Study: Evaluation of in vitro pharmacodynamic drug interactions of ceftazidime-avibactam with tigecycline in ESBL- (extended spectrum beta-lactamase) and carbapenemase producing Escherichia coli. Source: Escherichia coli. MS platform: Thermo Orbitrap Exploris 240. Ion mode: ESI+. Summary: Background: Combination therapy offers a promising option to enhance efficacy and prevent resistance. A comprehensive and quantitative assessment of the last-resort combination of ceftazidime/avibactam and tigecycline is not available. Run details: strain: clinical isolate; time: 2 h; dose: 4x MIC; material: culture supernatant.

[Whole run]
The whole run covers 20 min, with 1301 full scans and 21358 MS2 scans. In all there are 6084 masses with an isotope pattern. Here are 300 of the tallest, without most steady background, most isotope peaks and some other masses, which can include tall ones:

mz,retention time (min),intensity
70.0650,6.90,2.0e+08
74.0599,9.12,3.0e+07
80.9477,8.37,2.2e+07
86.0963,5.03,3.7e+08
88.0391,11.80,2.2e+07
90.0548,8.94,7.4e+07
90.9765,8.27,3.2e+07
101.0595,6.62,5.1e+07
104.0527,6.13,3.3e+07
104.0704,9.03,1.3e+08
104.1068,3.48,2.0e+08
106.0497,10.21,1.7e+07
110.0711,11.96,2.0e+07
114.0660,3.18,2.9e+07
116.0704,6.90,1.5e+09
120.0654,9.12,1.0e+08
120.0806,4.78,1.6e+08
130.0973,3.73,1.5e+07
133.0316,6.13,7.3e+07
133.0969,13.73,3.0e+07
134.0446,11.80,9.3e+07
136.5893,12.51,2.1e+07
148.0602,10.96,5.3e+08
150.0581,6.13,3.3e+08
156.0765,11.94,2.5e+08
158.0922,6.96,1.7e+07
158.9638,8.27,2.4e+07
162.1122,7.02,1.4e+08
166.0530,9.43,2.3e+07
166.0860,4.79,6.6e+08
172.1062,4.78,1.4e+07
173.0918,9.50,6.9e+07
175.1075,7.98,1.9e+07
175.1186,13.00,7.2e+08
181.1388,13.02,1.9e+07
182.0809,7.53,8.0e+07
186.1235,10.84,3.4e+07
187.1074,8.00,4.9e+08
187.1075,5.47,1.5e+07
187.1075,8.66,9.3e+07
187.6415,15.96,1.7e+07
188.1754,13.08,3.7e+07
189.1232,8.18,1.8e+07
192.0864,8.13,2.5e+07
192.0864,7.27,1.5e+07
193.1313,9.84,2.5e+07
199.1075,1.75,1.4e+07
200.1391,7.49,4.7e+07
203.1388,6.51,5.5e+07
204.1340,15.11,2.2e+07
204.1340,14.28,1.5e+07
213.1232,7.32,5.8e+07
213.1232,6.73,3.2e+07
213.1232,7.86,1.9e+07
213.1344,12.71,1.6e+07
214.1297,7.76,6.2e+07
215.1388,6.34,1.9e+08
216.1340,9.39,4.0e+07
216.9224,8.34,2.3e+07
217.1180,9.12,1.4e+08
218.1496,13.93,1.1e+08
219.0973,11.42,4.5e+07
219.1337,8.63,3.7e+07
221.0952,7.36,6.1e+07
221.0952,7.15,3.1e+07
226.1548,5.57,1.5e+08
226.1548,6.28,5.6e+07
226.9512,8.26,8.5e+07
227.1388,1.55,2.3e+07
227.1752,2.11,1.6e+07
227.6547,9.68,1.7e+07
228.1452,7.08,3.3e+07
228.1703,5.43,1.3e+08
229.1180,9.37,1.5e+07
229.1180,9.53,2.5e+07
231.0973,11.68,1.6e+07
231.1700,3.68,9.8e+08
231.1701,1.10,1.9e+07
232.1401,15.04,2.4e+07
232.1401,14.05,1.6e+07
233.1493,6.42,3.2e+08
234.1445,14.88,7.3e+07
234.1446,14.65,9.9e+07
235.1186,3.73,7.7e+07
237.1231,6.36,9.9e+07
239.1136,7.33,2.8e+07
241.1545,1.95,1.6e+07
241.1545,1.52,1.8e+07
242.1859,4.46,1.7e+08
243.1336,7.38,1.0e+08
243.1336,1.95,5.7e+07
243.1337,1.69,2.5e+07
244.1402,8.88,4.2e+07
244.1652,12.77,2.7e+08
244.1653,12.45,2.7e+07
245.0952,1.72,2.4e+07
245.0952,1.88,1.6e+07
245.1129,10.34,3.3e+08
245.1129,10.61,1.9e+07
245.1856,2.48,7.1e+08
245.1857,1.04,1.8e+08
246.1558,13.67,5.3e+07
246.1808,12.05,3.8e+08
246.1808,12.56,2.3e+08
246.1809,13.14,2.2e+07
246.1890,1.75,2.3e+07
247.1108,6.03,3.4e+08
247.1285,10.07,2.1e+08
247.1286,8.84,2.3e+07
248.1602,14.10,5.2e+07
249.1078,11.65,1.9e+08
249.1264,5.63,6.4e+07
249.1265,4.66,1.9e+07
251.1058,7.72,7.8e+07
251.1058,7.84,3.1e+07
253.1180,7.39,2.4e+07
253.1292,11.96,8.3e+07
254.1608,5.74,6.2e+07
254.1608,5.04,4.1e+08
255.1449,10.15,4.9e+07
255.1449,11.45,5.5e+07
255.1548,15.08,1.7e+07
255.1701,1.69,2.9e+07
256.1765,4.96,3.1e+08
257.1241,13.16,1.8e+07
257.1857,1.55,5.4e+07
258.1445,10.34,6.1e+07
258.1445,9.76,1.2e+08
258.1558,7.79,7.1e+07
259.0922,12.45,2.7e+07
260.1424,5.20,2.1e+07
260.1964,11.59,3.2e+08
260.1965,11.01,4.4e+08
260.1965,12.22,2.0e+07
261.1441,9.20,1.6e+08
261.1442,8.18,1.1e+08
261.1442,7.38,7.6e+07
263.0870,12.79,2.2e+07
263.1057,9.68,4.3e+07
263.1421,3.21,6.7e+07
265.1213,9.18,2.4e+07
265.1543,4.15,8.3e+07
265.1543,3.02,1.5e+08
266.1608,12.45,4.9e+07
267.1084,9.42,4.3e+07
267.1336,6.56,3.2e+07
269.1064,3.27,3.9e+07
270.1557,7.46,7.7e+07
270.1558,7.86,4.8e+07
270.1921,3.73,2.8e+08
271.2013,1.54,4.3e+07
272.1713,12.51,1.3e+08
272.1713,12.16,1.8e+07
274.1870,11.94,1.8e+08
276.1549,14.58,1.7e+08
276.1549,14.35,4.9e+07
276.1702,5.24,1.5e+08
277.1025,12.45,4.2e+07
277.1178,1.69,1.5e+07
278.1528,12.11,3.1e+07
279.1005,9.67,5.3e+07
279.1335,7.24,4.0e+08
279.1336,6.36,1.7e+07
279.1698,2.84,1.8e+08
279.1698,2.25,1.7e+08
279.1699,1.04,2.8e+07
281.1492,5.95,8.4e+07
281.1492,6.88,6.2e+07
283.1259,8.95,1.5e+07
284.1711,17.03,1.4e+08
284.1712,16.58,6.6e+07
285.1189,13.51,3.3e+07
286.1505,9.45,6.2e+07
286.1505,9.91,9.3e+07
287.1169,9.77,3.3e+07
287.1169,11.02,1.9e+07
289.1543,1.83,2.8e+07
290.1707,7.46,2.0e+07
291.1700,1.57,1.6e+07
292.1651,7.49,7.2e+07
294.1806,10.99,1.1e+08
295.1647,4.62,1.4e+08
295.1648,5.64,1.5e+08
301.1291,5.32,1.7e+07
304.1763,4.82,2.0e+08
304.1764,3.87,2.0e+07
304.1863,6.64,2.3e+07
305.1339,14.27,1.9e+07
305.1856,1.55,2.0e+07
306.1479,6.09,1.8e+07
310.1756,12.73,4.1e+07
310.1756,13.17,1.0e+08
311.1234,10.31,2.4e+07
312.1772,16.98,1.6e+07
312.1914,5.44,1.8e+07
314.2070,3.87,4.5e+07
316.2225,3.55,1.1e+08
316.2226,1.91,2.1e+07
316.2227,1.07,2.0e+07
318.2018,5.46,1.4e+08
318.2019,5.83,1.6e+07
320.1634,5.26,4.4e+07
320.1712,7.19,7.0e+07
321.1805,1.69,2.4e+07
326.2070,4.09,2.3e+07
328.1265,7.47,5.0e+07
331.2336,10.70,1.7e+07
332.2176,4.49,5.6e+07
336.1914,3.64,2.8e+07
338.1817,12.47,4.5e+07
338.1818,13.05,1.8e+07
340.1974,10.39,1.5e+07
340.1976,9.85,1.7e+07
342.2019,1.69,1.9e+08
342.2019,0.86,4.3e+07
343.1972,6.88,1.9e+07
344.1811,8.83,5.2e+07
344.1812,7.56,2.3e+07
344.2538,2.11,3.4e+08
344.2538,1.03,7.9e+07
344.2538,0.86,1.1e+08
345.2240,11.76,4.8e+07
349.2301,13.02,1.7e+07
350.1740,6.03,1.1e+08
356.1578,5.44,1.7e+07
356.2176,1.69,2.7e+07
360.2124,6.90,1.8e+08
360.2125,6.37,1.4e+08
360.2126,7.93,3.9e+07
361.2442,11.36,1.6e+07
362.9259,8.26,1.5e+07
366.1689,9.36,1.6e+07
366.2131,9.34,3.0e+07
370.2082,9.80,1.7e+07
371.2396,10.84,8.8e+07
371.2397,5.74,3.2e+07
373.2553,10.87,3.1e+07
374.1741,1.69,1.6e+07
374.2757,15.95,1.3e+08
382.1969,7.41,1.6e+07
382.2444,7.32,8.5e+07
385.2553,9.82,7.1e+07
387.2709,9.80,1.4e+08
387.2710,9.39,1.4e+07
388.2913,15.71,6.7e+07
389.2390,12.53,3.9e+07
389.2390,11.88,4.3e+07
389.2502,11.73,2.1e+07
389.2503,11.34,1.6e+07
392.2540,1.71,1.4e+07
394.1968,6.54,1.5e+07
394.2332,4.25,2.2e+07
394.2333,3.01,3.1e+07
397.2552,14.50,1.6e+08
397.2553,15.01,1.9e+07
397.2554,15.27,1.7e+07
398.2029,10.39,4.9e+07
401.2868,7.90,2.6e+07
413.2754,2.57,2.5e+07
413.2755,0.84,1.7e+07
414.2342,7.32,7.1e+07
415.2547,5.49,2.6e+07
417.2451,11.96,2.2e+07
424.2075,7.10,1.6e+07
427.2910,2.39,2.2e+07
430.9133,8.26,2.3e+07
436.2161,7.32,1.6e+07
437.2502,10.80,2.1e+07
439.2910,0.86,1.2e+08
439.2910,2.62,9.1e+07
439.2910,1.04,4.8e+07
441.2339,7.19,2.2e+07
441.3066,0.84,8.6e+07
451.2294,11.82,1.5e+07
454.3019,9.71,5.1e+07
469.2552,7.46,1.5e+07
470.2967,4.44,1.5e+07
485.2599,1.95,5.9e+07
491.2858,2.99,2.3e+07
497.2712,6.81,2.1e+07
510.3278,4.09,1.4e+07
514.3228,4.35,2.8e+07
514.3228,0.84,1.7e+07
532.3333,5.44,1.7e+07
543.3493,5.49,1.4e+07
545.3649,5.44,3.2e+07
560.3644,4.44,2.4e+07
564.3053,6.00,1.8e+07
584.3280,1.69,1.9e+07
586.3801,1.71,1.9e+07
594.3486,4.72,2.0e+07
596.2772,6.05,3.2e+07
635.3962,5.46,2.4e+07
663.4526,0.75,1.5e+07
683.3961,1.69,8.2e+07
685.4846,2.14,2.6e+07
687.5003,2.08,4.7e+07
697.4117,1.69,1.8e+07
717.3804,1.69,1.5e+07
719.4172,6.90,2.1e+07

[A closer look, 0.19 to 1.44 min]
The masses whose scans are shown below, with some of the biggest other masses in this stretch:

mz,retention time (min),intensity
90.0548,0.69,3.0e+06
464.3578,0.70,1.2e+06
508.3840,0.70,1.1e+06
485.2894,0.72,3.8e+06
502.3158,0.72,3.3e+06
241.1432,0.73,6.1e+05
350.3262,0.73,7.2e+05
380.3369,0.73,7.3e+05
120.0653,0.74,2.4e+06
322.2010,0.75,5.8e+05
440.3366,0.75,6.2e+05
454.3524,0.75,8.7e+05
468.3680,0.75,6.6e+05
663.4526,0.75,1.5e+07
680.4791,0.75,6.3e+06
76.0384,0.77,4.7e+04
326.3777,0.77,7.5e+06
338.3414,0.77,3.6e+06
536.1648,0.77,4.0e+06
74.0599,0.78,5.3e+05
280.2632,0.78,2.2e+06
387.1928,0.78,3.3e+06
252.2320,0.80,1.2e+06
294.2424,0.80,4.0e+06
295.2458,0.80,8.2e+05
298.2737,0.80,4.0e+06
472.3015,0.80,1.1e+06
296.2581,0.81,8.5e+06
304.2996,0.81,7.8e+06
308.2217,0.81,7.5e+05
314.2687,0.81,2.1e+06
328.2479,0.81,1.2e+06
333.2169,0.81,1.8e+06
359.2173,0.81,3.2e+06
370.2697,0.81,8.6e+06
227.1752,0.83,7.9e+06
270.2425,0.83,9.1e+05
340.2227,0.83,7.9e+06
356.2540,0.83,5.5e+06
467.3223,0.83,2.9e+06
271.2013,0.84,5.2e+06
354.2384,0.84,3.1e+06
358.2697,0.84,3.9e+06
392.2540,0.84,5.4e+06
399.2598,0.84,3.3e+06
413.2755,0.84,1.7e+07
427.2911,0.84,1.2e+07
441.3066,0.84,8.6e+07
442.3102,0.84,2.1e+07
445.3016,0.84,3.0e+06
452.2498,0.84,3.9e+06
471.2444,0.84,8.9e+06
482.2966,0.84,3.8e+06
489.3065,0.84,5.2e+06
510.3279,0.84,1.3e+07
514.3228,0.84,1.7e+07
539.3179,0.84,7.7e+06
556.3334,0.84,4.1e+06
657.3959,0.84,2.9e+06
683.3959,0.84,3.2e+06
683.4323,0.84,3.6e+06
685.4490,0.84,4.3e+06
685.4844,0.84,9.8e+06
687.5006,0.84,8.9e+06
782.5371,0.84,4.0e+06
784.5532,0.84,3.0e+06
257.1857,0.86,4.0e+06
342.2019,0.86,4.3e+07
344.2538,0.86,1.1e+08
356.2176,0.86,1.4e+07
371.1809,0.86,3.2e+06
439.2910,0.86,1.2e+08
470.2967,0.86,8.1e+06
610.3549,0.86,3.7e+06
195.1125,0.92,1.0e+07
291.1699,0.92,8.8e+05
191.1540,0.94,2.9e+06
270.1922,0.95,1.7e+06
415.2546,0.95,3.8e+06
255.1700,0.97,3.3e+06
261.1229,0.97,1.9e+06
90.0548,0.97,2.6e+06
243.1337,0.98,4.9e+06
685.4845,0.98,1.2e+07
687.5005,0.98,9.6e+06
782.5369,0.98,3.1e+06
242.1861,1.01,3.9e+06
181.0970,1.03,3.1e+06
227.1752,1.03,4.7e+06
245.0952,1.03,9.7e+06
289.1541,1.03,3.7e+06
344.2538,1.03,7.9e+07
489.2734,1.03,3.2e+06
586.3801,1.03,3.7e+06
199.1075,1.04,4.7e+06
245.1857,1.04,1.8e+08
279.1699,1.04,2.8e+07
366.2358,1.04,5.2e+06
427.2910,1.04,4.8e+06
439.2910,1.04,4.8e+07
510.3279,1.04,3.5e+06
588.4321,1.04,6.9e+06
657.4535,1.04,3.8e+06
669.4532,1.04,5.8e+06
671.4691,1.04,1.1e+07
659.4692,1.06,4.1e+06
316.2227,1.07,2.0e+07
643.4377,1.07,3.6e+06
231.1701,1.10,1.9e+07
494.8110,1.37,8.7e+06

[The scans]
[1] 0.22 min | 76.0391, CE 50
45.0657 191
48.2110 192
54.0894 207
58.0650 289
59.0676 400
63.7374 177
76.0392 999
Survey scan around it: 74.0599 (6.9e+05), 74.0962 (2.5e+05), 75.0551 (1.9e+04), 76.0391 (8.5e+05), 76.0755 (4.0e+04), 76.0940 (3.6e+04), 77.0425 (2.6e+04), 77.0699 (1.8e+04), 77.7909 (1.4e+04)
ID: Ion formula probably C2H6NO2+. Much of the strong signal is not assigned to this ion.

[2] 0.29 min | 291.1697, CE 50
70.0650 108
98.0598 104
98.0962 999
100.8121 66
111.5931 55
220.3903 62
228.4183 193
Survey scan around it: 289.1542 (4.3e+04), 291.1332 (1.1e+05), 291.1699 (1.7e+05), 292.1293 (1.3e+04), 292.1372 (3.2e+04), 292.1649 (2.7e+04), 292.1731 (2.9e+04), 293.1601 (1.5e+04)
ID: [M+H]+ of C16H22N2O3; a weak lead is ethyl piperidinoacetylaminobenzoate, CCOC(=O)c1ccc(NC(=O)CN2CCCCC2)cc1 or something close to it. Likely class: Benzene and substituted derivatives.
Fragment ions:
- 98.0962 = C6H12N+
- 98.0598 = C5H8NO+
- 70.0650 = C4H8N+
Chance of each structure for C16H22N2O3 [M+H]+:
- ethyl piperidinoacetylaminobenzoate, CCOC(=O)c1ccc(NC(=O)CN2CCCCC2)cc1 0.38
- CN1CCCCC1C(=O)NC(Cc1ccccc1)C(=O)O 0.05
- other 0.57

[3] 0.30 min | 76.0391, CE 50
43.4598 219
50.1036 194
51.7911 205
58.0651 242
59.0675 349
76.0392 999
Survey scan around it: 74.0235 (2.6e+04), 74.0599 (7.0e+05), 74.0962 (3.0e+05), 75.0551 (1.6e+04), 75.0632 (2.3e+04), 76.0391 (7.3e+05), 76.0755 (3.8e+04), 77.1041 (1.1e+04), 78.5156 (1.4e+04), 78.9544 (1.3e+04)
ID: Ion formula probably C2H6NO2+. Much of the strong signal is not assigned to this ion.

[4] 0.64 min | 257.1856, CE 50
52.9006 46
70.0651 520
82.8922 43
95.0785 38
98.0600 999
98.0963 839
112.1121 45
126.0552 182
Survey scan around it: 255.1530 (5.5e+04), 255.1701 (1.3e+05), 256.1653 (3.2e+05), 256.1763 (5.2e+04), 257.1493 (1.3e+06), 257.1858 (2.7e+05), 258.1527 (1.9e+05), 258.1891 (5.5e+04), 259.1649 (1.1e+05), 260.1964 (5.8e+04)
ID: Ion formula probably C13H25N2O3+. The spectrum may be mixed.
Fragment ions:
- 126.0552 = C6H8NO2+
- 112.1121 = C7H14N+
- 98.0963 = C6H12N+
- 98.0600 = C5H8NO+
- 70.0651 = C4H8N+

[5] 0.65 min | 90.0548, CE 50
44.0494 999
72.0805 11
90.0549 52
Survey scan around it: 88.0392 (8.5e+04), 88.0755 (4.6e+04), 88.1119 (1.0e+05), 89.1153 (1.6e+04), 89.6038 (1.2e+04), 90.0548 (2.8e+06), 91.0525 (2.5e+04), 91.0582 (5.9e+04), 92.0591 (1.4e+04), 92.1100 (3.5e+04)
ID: Tentatively Alanine, CC(N)C(=O)O (C3H7NO2, [M+H]+). Likely class: Carboxylic acids and derivatives.
Fragment ions:
- 90.0549 = precursor
- 44.0494 = C2H6N+ (loss of CH2O2)
Chance of each structure for C3H7NO2 [M+H]+:
- Alanine, CC(N)C(=O)O 0.51
- Sarcosine, CNCC(=O)O 0.13
- other 0.36

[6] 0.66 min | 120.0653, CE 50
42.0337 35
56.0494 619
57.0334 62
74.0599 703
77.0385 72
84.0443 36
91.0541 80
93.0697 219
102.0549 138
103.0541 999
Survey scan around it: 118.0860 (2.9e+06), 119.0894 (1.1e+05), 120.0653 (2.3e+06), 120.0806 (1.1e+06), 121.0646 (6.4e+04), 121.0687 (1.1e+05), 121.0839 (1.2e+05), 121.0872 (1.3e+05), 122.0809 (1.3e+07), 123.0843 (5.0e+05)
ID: Composition C4H10NO3+; not identified further. Likely class: Carboxylic acids and derivatives.
Fragment ions:
- 102.0549 = C4H8NO2+ (loss of H2O)
- 74.0599 = C3H8NO+ (loss of CH2O2)
- 57.0334 = C3H5O+ (loss of CH5NO2)
- 56.0494 = C3H6N+ (loss of CH2O2 + H2O)

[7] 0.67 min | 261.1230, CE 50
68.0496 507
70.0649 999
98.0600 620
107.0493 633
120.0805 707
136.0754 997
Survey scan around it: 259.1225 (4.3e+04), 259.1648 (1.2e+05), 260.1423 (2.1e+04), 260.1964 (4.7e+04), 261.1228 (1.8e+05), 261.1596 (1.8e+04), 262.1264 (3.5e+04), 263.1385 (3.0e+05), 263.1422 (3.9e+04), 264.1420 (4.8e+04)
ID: [M+H]+ of C14H16N2O3; probably cyclo(tyrosyl-prolyl), O=C1NC(Cc2ccc(O)cc2)C(=O)N2CCCC12 or a near isomer. Likely class: Carboxylic acids and derivatives.
Fragment ions:
- 136.0754 = C8H10NO+
- 120.0805 = C8H10N+
- 107.0493 = C7H7O+
- 98.0600 = C5H8NO+
- 70.0649 = C4H8N+
- 68.0496 = C4H6N+

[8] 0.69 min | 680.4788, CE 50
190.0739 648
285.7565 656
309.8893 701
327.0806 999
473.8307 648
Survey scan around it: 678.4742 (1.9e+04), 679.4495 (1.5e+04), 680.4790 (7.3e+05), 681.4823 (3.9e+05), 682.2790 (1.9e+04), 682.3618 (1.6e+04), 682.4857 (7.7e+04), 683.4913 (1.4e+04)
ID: Ion formula probably C42H67NO4P+. Another ion of the same compound would help confirm this. Much of the strong signal is not assigned to this ion.

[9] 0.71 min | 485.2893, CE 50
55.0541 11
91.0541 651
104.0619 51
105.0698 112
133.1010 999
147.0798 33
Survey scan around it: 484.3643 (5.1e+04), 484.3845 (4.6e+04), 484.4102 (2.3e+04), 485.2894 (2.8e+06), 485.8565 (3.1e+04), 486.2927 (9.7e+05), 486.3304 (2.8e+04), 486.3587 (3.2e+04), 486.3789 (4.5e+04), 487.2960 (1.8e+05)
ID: Likely CCCc1ccc(C2OC(C(O)CO)C3OC(c4ccc(CCC)cc4)OC(CCC)C3O2)cc1 (C29H40O6, [M+H]+). Likely class: Benzene and substituted derivatives.
Fragment ions:
- 133.1010 = C10H13+
- 105.0698 = C8H9+
- 91.0541 = C7H7+ benzyl/tropylium
Chance of each structure for C29H40O6 [M+H]+:
- CCCc1ccc(C2OC(C(O)CO)C3OC(c4ccc(CCC)cc4)OC(CCC)C3O2)cc1 0.87
- other 0.13

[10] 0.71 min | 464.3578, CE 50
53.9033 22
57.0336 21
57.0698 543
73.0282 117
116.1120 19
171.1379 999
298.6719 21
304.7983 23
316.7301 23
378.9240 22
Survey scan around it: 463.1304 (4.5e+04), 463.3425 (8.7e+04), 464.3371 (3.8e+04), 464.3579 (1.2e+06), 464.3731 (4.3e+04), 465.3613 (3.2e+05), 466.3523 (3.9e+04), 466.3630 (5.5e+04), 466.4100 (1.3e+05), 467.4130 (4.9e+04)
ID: Composition C24H50NO7+; not identified further. Likely class: Fatty Acyls.
Fragment ions:
- 171.1379 = C10H19O2+
- 73.0282 = C3H5O2+
- 57.0698 = C4H9+

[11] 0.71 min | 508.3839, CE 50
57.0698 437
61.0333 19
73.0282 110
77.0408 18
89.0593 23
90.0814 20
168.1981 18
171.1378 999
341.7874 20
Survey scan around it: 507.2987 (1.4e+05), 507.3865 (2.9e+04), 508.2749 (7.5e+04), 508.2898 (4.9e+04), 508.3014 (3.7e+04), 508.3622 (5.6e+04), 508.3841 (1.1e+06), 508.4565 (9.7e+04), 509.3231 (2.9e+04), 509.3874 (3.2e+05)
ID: Composition C26H54NO8+; not identified further.
Fragment ions:
- 171.1378 = C10H19O2+
- 73.0282 = C3H5O2+
- 57.0698 = C4H9+

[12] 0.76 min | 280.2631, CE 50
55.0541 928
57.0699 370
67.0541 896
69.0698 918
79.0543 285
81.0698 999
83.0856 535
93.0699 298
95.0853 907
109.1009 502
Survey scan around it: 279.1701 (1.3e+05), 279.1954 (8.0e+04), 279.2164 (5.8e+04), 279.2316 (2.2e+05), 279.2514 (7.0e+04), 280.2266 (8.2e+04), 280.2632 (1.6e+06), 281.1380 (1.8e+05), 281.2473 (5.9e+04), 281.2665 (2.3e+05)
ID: Tentatively the lipid FA 18:2 amide (C18H33NO, [M+H]+).
Fragment ions:
- 109.1009 = C8H13+
- 95.0853 = C7H11+
- 93.0699 = C7H9+
- 83.0856 = C6H11+
- 81.0698 = C6H9+
- 79.0543 = C6H7+
- 69.0698 = C5H9+
- 67.0541 = C5H7+
- 57.0699 = C4H9+
- 55.0541 = C4H7+

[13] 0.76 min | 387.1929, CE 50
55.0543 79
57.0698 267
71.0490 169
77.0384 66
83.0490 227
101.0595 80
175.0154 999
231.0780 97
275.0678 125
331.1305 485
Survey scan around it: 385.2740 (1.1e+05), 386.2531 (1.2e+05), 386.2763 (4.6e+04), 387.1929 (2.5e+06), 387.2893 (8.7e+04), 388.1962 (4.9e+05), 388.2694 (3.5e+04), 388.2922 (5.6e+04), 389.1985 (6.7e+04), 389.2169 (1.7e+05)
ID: Ion formula probably C21H27N2O5+.

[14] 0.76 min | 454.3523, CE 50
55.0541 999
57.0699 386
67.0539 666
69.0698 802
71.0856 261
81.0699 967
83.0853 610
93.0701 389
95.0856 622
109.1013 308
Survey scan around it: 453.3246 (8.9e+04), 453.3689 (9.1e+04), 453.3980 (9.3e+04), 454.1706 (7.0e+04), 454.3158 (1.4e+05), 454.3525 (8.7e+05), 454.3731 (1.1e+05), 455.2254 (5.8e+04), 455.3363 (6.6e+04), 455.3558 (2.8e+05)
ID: Composition C26H48NO5+; not identified further.
Fragment ions:
- 109.1013 = C8H13+
- 95.0856 = C7H11+
- 93.0701 = C7H9+
- 83.0853 = C6H11+
- 81.0699 = C6H9+
- 71.0856 = C5H11+
- 69.0698 = C5H9+
- 67.0539 = C5H7+
- 57.0699 = C4H9+
- 55.0541 = C4H7+

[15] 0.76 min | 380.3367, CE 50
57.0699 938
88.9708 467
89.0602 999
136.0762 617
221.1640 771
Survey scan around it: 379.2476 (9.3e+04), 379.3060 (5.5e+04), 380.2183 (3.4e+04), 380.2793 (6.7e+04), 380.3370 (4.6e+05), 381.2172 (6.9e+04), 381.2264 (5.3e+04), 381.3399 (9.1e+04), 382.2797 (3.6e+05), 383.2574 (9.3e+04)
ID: [M+NH4]+ of C20H42O5; a weak lead is 3,6,9,12-Tetraoxatetracosan-1-ol, CCCCCCCCCCCCOCCOCCOCCOCCO or something close to it. Likely class: Organooxygen compounds.
Fragment ions:
- 57.0699 = C4H9+

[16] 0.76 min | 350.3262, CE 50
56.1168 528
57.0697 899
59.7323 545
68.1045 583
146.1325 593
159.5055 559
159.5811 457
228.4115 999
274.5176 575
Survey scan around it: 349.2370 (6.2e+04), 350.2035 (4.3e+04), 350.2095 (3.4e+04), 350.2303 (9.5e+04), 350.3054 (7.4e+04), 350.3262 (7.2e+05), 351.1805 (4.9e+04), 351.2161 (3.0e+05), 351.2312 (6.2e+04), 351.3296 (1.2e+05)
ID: Ion formula probably C19H44NO4+. Another ion of the same compound would help confirm this. Much of the strong signal is not assigned to this ion.

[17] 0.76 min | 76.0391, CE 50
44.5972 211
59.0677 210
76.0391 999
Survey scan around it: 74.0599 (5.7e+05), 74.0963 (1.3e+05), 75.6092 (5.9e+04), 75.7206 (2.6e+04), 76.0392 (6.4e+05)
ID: Ion formula probably C2H6NO2+. A better scan would help confirm this.

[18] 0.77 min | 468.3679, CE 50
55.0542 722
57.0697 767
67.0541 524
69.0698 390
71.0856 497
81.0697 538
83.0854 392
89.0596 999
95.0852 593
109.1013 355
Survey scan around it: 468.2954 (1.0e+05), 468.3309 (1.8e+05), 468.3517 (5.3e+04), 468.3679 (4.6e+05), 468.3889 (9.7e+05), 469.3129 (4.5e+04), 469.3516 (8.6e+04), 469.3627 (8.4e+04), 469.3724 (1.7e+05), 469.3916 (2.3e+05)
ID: Composition C27H50NO5+; not identified further.
Fragment ions:
- 109.1013 = C8H13+
- 95.0852 = C7H11+
- 83.0854 = C6H11+
- 81.0697 = C6H9+
- 71.0856 = C5H11+
- 69.0698 = C5H9+
- 67.0541 = C5H7+
- 57.0697 = C4H9+
- 55.0542 = C4H7+

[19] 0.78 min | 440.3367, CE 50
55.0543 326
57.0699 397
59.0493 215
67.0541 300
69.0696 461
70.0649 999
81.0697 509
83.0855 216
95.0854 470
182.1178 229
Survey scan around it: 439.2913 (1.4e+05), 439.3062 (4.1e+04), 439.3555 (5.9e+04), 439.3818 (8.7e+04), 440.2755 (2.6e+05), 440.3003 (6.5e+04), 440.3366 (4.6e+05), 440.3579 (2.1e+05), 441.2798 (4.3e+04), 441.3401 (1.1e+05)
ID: Ion C25H46NO5+, likely [M+H]+ of C25H45NO5; structure open. The spectrum may be mixed.
Fragment ions:
- 182.1178 = C10H16NO2+
- 95.0854 = C7H11+
- 83.0855 = C6H11+
- 81.0697 = C6H9+
- 70.0649 = C4H8N+
- 69.0696 = C5H9+
- 67.0541 = C5H7+
- 59.0493 = C3H7O+
- 57.0699 = C4H9+
- 55.0543 = C4H7+
Chance of each structure for C25H45NO5 [M+H]+:
- CCCCCCCCCCCC(CC1OC(=O)C1CCCCCC)OC(=O)CNC=O 0.18
- Panclicin C, CCCCCCCC(CC1OC(=O)C1CCCCCCCC(C)C)OC(=O)CNC=O 0.07
- Panclicin D, CCCCCCCCCCC1C(=O)OC1CC(CCCCCCC)OC(=O)CNC=O 0.03
- other 0.72

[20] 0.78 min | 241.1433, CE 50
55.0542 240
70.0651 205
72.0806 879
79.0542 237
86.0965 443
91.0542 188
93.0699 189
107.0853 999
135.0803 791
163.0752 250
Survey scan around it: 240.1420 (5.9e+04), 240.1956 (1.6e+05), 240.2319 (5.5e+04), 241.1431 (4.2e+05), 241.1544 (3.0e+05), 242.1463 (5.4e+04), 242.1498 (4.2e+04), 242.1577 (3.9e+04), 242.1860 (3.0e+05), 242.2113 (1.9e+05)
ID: By mass alone: 135.0803 C9H11O+, 107.0853 C8H11+, 93.0699 C7H9+, 91.0542 C7H7+, 86.0965 C5H12N+, 79.0542 C6H7+, 72.0806 C4H10N+, 70.0651 C4H8N+, 55.0542 C4H7+.

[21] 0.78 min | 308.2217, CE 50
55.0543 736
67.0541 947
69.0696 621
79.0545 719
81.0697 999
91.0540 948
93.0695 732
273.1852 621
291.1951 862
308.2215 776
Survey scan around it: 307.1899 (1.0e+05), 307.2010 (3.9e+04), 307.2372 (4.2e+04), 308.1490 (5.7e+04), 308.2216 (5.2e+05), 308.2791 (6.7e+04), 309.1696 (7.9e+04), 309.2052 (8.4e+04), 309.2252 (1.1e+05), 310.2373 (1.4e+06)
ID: Composition C18H30NO3+; not identified further.
Fragment ions:
- 308.2215 = precursor
- 291.1951 = C18H27O3+ (loss of NH3)
- 273.1852 = C18H25O2+ (loss of H2O + NH3)
- 93.0695 = C7H9+
- 91.0540 = C7H7+
- 81.0697 = C6H9+
- 79.0545 = C6H7+
- 69.0696 = C5H9+
- 67.0541 = C5H7+
- 55.0543 = C4H7+

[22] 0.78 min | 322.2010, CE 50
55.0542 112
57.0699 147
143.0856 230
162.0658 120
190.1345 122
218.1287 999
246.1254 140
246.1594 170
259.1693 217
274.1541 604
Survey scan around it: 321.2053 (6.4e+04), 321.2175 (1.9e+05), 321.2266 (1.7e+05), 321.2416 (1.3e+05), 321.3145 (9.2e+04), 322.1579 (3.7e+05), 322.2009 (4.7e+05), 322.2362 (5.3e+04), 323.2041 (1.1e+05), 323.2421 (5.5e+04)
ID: Composition C18H28NO4+; not identified further. A better scan would help confirm this. The spectrum may be mixed.

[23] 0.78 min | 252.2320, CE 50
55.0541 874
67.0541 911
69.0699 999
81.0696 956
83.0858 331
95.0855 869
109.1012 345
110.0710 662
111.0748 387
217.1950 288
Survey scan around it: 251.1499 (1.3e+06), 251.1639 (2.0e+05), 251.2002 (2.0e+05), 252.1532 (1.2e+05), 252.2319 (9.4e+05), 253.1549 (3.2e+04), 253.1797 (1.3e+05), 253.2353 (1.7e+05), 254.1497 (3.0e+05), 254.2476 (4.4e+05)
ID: Tentatively the lipid FA 16:2 amide (C16H29NO, [M+H]+).
Fragment ions:
- 217.1950 = C16H25+ (loss of H2O + NH3)
- 109.1012 = C8H13+
- 95.0855 = C7H11+
- 83.0858 = C6H11+
- 81.0696 = C6H9+
- 69.0699 = C5H9+
- 67.0541 = C5H7+
- 55.0541 = C4H7+

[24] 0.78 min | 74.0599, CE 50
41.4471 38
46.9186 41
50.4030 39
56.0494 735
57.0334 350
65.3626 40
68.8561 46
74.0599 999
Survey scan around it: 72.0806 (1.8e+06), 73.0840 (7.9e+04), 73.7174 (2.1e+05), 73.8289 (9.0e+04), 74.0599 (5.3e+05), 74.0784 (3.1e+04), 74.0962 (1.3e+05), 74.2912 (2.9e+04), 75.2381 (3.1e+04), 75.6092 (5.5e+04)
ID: Ion C3H8NO+, likely [M+H]+ of C3H7NO; structure open.
Fragment ions:
- 74.0599 = precursor
- 57.0334 = C3H5O+ (loss of NH3)
- 56.0494 = C3H6N+ (loss of H2O)
Chance of each structure for C3H7NO [M+H]+:
- 2-aminoprop-2-en-1-ol, C=C(N)CO 0.28
- Propanamide, CCC(N)=O 0.13
- Aminoacetone, CC(=O)CN 0.09
- N-Methylacetamide, CNC(C)=O 0.09
- other 0.41

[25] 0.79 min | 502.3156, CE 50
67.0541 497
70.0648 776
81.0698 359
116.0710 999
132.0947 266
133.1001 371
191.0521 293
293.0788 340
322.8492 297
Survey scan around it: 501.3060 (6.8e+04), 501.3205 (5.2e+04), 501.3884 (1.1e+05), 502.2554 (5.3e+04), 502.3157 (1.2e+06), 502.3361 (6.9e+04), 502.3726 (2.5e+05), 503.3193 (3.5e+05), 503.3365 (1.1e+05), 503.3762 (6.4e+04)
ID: Elutes with scan 9, and together they fit one molecule, C29H40O6, as [M+H]+ there and [M+NH4]+ here. So this ion is probably C29H44NO6+.
Fragment ions:
- 133.1001 = C10H13+
- 116.0710 = C5H10NO2+
- 81.0698 = C6H9+
- 70.0648 = C4H8N+
- 67.0541 = C5H7+

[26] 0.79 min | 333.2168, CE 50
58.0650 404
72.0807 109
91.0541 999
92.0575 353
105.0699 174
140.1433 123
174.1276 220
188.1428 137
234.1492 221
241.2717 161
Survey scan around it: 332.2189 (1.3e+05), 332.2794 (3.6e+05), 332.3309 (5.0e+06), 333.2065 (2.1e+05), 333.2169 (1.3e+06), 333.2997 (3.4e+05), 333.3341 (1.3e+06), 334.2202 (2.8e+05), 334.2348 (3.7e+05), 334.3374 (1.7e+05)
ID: Ion formula probably C19H29N2O3+. The spectrum may be mixed.
Fragment ions:
- 234.1492 = C14H20NO2+ (loss of C5H9NO)
- 188.1428 = C13H18N+
- 174.1276 = C12H16N+
- 140.1433 = C9H18N+
- 105.0699 = C8H9+
- 91.0541 = C7H7+
- 72.0807 = C4H10N+
- 58.0650 = C3H8N+

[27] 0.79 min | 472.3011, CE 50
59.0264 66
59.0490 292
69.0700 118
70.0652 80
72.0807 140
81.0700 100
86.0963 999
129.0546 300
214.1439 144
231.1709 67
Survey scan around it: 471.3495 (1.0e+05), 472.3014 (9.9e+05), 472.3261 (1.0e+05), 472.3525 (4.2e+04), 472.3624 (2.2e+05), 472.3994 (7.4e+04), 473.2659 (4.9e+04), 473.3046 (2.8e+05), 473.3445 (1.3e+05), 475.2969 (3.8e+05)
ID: Composition C23H42N3O7+; not identified further. Another ion of the same compound would help confirm this.
Fragment ions:
- 231.1709 = C11H23N2O3+
- 214.1439 = C11H20NO3+
- 129.0546 = C6H9O3+
- 86.0963 = C5H12N+
- 81.0700 = C6H9+
- 72.0807 = C4H10N+
- 70.0652 = C4H8N+
- 69.0700 = C5H9+
- 59.0490 = C3H7O+

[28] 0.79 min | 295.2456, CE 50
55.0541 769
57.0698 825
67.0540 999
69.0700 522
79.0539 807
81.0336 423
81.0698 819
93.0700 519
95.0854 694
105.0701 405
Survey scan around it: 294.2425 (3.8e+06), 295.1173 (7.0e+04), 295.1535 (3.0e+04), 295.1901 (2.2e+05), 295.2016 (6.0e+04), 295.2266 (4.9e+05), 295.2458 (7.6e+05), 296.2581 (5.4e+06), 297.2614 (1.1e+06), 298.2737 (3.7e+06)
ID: Composition C18H32NO2+; not identified further. The selected precursor is its M+1 isotope peak. The spectrum may be mixed.

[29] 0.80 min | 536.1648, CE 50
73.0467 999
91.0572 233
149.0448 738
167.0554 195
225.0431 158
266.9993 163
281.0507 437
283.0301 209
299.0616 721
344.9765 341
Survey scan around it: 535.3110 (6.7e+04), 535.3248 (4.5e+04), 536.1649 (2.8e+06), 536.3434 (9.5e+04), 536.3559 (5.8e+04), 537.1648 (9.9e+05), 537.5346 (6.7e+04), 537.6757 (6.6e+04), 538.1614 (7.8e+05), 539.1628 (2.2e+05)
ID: Not annotated.

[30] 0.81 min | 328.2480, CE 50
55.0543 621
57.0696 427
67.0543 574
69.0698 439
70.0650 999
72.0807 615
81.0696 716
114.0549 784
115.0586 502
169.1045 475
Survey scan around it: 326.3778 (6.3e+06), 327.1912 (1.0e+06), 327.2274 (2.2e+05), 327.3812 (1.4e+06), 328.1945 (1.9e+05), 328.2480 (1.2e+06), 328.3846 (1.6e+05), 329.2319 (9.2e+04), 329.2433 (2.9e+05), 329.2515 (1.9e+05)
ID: Composition C18H34NO4+; not identified further.
Fragment ions:
- 114.0549 = C5H8NO2+
- 81.0696 = C6H9+
- 72.0807 = C4H10N+
- 70.0650 = C4H8N+
- 69.0698 = C5H9+
- 67.0543 = C5H7+
- 57.0696 = C4H9+
- 55.0543 = C4H7+
Chance of each structure for C18H33NO4 [M+H]+:
- 10-nitrooleic acid, CCCCCCCCC(=CCCCCCCCC(=O)O)[N+](=O)[O-] 0.28
- 9-nitrooctadecenoic acid, CCCCCCCCC=C(CCCCCCCC(=O)O)[N+](=O)[O-] 0.07
- other 0.65

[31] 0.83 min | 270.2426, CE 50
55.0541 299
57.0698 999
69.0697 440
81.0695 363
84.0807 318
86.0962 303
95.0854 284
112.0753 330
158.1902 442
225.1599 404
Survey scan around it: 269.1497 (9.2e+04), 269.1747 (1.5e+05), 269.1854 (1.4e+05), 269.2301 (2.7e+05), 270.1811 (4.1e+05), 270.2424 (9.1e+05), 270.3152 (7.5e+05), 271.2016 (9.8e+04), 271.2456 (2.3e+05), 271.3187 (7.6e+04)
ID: Composition C16H32NO2+; not identified further.
Fragment ions:
- 158.1902 = C10H24N+
- 112.0753 = C6H10NO+
- 95.0854 = C7H11+
- 86.0962 = C5H12N+
- 84.0807 = C5H10N+
- 81.0695 = C6H9+
- 69.0697 = C5H9+
- 57.0698 = C4H9+
- 55.0541 = C4H7+

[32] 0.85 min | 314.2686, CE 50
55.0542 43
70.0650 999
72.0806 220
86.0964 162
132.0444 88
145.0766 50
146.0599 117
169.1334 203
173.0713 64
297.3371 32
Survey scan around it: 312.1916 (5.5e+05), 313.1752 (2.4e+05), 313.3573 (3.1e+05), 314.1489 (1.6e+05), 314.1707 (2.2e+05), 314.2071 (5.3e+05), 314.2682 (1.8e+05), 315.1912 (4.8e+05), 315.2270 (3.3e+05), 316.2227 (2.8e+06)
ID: Composition C18H36NO3+; not identified further.
Fragment ions:
- 86.0964 = C5H12N+
- 72.0806 = C4H10N+
- 70.0650 = C4H8N+
- 55.0542 = C4H7+

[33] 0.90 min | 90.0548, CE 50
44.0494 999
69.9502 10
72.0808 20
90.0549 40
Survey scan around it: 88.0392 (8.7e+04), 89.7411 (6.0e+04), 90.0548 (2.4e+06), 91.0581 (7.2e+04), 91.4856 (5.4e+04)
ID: Ion C3H8NO2+, likely [M+H]+ of C3H7NO2; structure open.
Fragment ions:
- 90.0549 = precursor
- 44.0494 = C2H6N+ (loss of CH2O2)

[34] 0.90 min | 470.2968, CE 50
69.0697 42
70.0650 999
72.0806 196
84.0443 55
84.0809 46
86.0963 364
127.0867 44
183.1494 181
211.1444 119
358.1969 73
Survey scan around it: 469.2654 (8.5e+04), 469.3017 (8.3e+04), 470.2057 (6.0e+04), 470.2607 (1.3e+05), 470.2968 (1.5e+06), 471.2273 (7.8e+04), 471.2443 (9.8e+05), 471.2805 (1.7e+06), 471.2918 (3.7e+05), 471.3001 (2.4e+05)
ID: Ion formula probably C22H40N5O6+.
Fragment ions:
- 358.1969 = C16H28N3O6+
- 211.1444 = C11H19N2O2+
- 183.1494 = C10H19N2O+
- 127.0867 = C6H11N2O+
- 86.0963 = C5H12N+
- 84.0809 = C5H10N+
- 84.0443 = C4H6NO+
- 72.0806 = C4H10N+
- 70.0650 = C4H8N+
- 69.0697 = C5H9+

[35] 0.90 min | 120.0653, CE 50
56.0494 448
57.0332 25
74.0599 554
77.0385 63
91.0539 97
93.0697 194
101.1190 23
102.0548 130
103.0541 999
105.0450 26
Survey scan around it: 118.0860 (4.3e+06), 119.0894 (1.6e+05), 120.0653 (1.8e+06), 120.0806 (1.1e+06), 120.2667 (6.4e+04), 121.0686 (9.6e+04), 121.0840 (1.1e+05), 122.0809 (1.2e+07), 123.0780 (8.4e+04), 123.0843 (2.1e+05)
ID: Composition C4H10NO3+; not identified further.

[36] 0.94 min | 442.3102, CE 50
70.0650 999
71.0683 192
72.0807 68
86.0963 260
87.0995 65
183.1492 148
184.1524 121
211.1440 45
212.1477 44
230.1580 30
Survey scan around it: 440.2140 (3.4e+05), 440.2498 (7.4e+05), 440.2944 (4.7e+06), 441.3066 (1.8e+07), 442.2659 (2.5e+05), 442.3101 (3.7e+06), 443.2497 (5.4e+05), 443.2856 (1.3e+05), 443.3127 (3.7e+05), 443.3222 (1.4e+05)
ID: Ion C22H41N4O5+, likely [M+H]+ of C22H40N4O5; structure open. The selected precursor is its M+1 isotope peak.

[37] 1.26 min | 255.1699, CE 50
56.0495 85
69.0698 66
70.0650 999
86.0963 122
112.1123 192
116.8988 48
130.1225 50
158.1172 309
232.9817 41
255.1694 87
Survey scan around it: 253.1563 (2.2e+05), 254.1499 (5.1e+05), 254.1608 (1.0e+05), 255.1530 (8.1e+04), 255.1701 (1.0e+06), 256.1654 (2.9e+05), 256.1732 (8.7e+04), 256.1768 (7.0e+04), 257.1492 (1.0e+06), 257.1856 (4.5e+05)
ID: Ion C13H23N2O3+, likely [M+H]+ of C13H22N2O3; structure open. Likely class: Carboxylic acids and derivatives.
Fragment ions:
- 255.1694 = precursor
- 158.1172 = C8H16NO2+ (loss of C5H7NO)
- 130.1225 = C7H16NO+
- 112.1123 = C7H14N+
- 86.0963 = C5H12N+
- 70.0650 = C4H8N+
- 69.0698 = C5H9+
- 56.0495 = C3H6N+

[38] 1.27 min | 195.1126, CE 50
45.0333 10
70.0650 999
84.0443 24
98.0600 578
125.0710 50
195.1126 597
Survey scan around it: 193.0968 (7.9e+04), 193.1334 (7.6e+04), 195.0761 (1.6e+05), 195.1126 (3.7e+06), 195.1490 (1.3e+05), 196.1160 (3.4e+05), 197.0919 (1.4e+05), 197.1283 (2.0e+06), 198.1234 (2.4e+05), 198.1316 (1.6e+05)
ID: Composition C10H15N2O2+; not identified further.
Fragment ions:
- 195.1126 = precursor
- 125.0710 = C6H9N2O+ (loss of C4H6O)
- 98.0600 = C5H8NO+ (loss of C5H7NO)
- 70.0650 = C4H8N+

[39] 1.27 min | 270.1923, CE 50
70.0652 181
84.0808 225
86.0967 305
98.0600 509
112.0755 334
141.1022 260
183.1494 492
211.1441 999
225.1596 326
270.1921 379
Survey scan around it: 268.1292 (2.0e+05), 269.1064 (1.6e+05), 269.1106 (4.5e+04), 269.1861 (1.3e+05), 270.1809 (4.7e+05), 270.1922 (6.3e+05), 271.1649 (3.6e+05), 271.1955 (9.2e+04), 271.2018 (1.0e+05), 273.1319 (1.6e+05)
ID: Ion C12H24N5O2+, likely [M+H]+ of C12H23N5O2; structure open. Likely class: Carboxylic acids and derivatives.
Fragment ions:
- 270.1921 = precursor
- 211.1441 = C11H19N2O2+ (loss of CH5N3)
- 183.1494 = C10H19N2O+ (loss of C2H5N3O)
- 141.1022 = C7H13N2O+
- 112.0755 = C6H10NO+
- 98.0600 = C5H8NO+
- 86.0967 = C5H12N+
- 84.0808 = C5H10N+
- 70.0652 = C4H8N+
Chance of each structure for C12H23N5O2 [M+H]+:
- cyclo(L-Leu-Arg), CC(C)CC1NC(=O)C(CCCNC(=N)N)NC1=O 0.44
- CCC(C)C1NC(=O)C(CCCNC(=N)N)NC1=O (in silico) 0.07
- other 0.49

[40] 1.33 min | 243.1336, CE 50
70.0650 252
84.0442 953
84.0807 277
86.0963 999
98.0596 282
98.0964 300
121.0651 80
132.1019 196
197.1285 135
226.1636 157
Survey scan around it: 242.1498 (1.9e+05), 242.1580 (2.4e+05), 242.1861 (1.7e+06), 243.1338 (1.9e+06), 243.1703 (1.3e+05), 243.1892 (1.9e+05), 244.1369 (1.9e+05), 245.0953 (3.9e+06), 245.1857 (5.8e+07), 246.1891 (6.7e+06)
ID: Composition C11H19N2O4+; not identified further. Likely class: Carboxylic acids and derivatives.
Fragment ions:
- 197.1285 = C10H17N2O2+ (loss of CH2O2)
- 132.1019 = C6H14NO2+
- 121.0651 = C8H9O+
- 98.0964 = C6H12N+
- 98.0596 = C5H8NO+
- 86.0963 = C5H12N+
- 84.0807 = C5H10N+
- 84.0442 = C4H6NO+
- 70.0650 = C4H8N+

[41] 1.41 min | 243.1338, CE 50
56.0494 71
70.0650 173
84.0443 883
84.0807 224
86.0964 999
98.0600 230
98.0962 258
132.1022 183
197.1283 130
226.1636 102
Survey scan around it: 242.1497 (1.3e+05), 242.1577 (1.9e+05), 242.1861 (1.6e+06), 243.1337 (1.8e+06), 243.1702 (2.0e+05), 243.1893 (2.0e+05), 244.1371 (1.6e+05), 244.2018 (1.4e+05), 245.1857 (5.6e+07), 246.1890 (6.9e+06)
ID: Composition C11H19N2O4+; not identified further.
Fragment ions:
- 197.1283 = C10H17N2O2+ (loss of CH2O2)
- 132.1022 = C6H14NO2+
- 98.0962 = C6H12N+
- 98.0600 = C5H8NO+
- 86.0964 = C5H12N+
- 84.0807 = C5H10N+
- 84.0443 = C4H6NO+
- 70.0650 = C4H8N+
- 56.0494 = C3H6N+

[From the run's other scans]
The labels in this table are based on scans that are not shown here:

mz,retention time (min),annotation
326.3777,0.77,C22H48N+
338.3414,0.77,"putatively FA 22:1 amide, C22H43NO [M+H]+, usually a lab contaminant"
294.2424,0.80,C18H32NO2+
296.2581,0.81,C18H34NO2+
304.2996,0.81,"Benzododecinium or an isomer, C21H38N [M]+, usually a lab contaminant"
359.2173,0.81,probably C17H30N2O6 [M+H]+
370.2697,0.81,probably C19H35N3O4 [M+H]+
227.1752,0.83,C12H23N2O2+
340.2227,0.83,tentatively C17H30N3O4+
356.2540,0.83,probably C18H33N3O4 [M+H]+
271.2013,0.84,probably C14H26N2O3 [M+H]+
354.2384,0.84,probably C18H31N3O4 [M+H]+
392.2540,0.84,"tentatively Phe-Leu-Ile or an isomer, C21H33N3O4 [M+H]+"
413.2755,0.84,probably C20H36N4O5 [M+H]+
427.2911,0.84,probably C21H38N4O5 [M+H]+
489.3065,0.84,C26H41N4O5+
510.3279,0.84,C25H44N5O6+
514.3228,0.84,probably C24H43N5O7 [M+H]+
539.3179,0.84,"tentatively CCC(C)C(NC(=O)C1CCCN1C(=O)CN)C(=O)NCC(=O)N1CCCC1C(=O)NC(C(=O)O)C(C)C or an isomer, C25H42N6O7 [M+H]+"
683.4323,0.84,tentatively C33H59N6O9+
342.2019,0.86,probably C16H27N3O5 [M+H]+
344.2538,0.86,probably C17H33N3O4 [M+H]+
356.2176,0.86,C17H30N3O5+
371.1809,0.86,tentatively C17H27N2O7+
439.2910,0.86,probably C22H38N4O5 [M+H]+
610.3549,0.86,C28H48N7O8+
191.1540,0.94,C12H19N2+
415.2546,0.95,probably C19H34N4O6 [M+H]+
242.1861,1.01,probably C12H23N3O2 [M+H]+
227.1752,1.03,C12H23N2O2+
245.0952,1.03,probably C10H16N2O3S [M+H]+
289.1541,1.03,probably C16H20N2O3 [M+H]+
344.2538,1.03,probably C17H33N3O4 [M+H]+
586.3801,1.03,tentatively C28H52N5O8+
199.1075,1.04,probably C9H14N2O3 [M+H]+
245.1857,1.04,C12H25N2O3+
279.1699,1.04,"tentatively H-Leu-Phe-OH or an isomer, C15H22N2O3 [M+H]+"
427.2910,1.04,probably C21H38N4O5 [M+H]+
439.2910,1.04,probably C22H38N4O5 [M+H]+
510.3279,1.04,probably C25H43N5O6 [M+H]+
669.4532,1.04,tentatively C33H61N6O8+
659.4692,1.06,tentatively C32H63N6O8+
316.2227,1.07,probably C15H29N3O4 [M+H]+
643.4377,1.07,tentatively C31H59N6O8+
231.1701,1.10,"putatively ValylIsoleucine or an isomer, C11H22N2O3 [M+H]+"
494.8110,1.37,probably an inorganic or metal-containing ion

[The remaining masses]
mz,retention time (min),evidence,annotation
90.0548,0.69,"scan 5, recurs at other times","tentatively Alanine, C3H7NO2 [M+H]+ (perhaps background, or a peak's tail)"
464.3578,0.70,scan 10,C24H50NO7+
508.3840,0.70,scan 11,C26H54NO8+
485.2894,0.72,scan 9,"likely CCCc1ccc(C2OC(C(O)CO)C3OC(c4ccc(CCC)cc4)OC(CCC)C3O2)cc1, C29H40O6 [M+H]+"
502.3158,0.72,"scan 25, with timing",probably [M+NH4]+ of the molecule that gives 485.2894 (C29H40O6)
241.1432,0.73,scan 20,unknown
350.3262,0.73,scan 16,tentatively C19H44NO4+ (the spectrum may be mixed)
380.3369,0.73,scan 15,"tentatively 3,6,9,12-Tetraoxatetracosan-1-ol or an isomer, C20H42O5 [M+NH4]+, usually a lab contaminant"
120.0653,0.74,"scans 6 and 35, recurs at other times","C4H10NO3+ (perhaps background, or a peak's tail)"
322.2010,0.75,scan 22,probably C18H28NO4+ (the spectrum may be mixed)
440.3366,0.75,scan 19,probably C25H45NO5 [M+H]+ (the spectrum may be mixed)
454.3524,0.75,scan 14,C26H48NO5+
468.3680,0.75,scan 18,C27H50NO5+
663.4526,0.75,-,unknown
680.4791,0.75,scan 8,tentatively C42H67NO4P+ (the spectrum may be mixed)
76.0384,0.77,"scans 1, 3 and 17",tentatively C2H6NO2+ (the spectrum may be mixed)
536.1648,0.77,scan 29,unknown
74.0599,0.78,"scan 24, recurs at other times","probably C3H7NO [M+H]+ (perhaps background, or a peak's tail)"
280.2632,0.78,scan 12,"tentatively FA 18:2 amide, C18H33NO [M+H]+"
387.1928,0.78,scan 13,tentatively C21H27N2O5+
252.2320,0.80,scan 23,"tentatively FA 16:2 amide, C16H29NO [M+H]+"
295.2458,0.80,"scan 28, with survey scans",probably an isotope peak of 294.2424
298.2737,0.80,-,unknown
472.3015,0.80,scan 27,probably C23H42N3O7+
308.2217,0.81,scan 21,C18H30NO3+
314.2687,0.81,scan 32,C18H36NO3+
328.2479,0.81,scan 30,C18H34NO4+
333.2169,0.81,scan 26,tentatively C19H29N2O3+ (the spectrum may be mixed)
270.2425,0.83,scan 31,C16H32NO2+
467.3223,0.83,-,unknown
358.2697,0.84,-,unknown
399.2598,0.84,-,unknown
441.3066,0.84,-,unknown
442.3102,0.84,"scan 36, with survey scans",probably an isotope peak of 441.3066
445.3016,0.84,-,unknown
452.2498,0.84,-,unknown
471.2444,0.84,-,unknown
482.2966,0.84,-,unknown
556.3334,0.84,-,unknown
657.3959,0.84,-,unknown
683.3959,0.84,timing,probably [2M+H]+ of the molecule that gives 342.2019 (C16H27N3O5)
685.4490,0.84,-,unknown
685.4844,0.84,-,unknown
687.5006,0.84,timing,probably [2M+H]+ of the molecule that gives 344.2538 (C17H33N3O4)
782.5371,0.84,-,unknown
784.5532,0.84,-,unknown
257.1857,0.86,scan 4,tentatively C13H25N2O3+ (the spectrum may be mixed)
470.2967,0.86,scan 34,tentatively C22H40N5O6+
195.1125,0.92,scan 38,C10H15N2O2+
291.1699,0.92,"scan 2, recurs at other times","tentatively ethyl piperidinoacetylaminobenzoate or an isomer, C16H22N2O3 [M+H]+ (perhaps background, or a peak's tail)"
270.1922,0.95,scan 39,probably C12H23N5O2 [M+H]+
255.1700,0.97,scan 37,probably C13H22N2O3 [M+H]+
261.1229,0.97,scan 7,"likely cyclo(tyrosyl-prolyl) or an isomer, C14H16N2O3 [M+H]+"
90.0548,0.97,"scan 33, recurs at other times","probably C3H7NO2 [M+H]+ (perhaps background, or a peak's tail)"
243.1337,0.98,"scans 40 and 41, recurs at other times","C11H19N2O4+ (perhaps background, or a peak's tail)"
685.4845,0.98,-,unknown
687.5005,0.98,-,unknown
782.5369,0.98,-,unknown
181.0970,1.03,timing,probably [M+H-H2O]+ of the molecule that gives 199.1075 (C9H14N2O3)
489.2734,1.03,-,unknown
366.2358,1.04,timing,probably [M+Na]+ of the molecule that gives 344.2538 (C17H33N3O4)
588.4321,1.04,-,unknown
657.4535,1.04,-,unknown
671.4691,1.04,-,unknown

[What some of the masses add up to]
- At 0.72 min, 2 masses probably come from one molecule, likely CCCc1ccc(C2OC(C(O)CO)C3OC(c4ccc(CCC)cc4)OC(CCC)C3O2)cc1 (C29H40O6): 485.2894 [M+H]+ and 502.3158 [M+NH4]+.
- At 0.86 min, 2 masses probably come from one molecule, C17H33N3O4: 344.2538 [M+H]+ and 687.5006 [2M+H]+.
- At 0.86 min, 2 masses probably come from one molecule, C16H27N3O5: 342.2019 [M+H]+ and 683.3959 [2M+H]+.
- At 1.03 min, 2 masses probably come from one molecule, C17H33N3O4: 344.2538 [M+H]+ and 366.2358 [M+Na]+.
- At 1.04 min, 2 masses probably come from one molecule, C9H14N2O3: 199.1075 [M+H]+ and 181.0970 [M+H-H2O]+.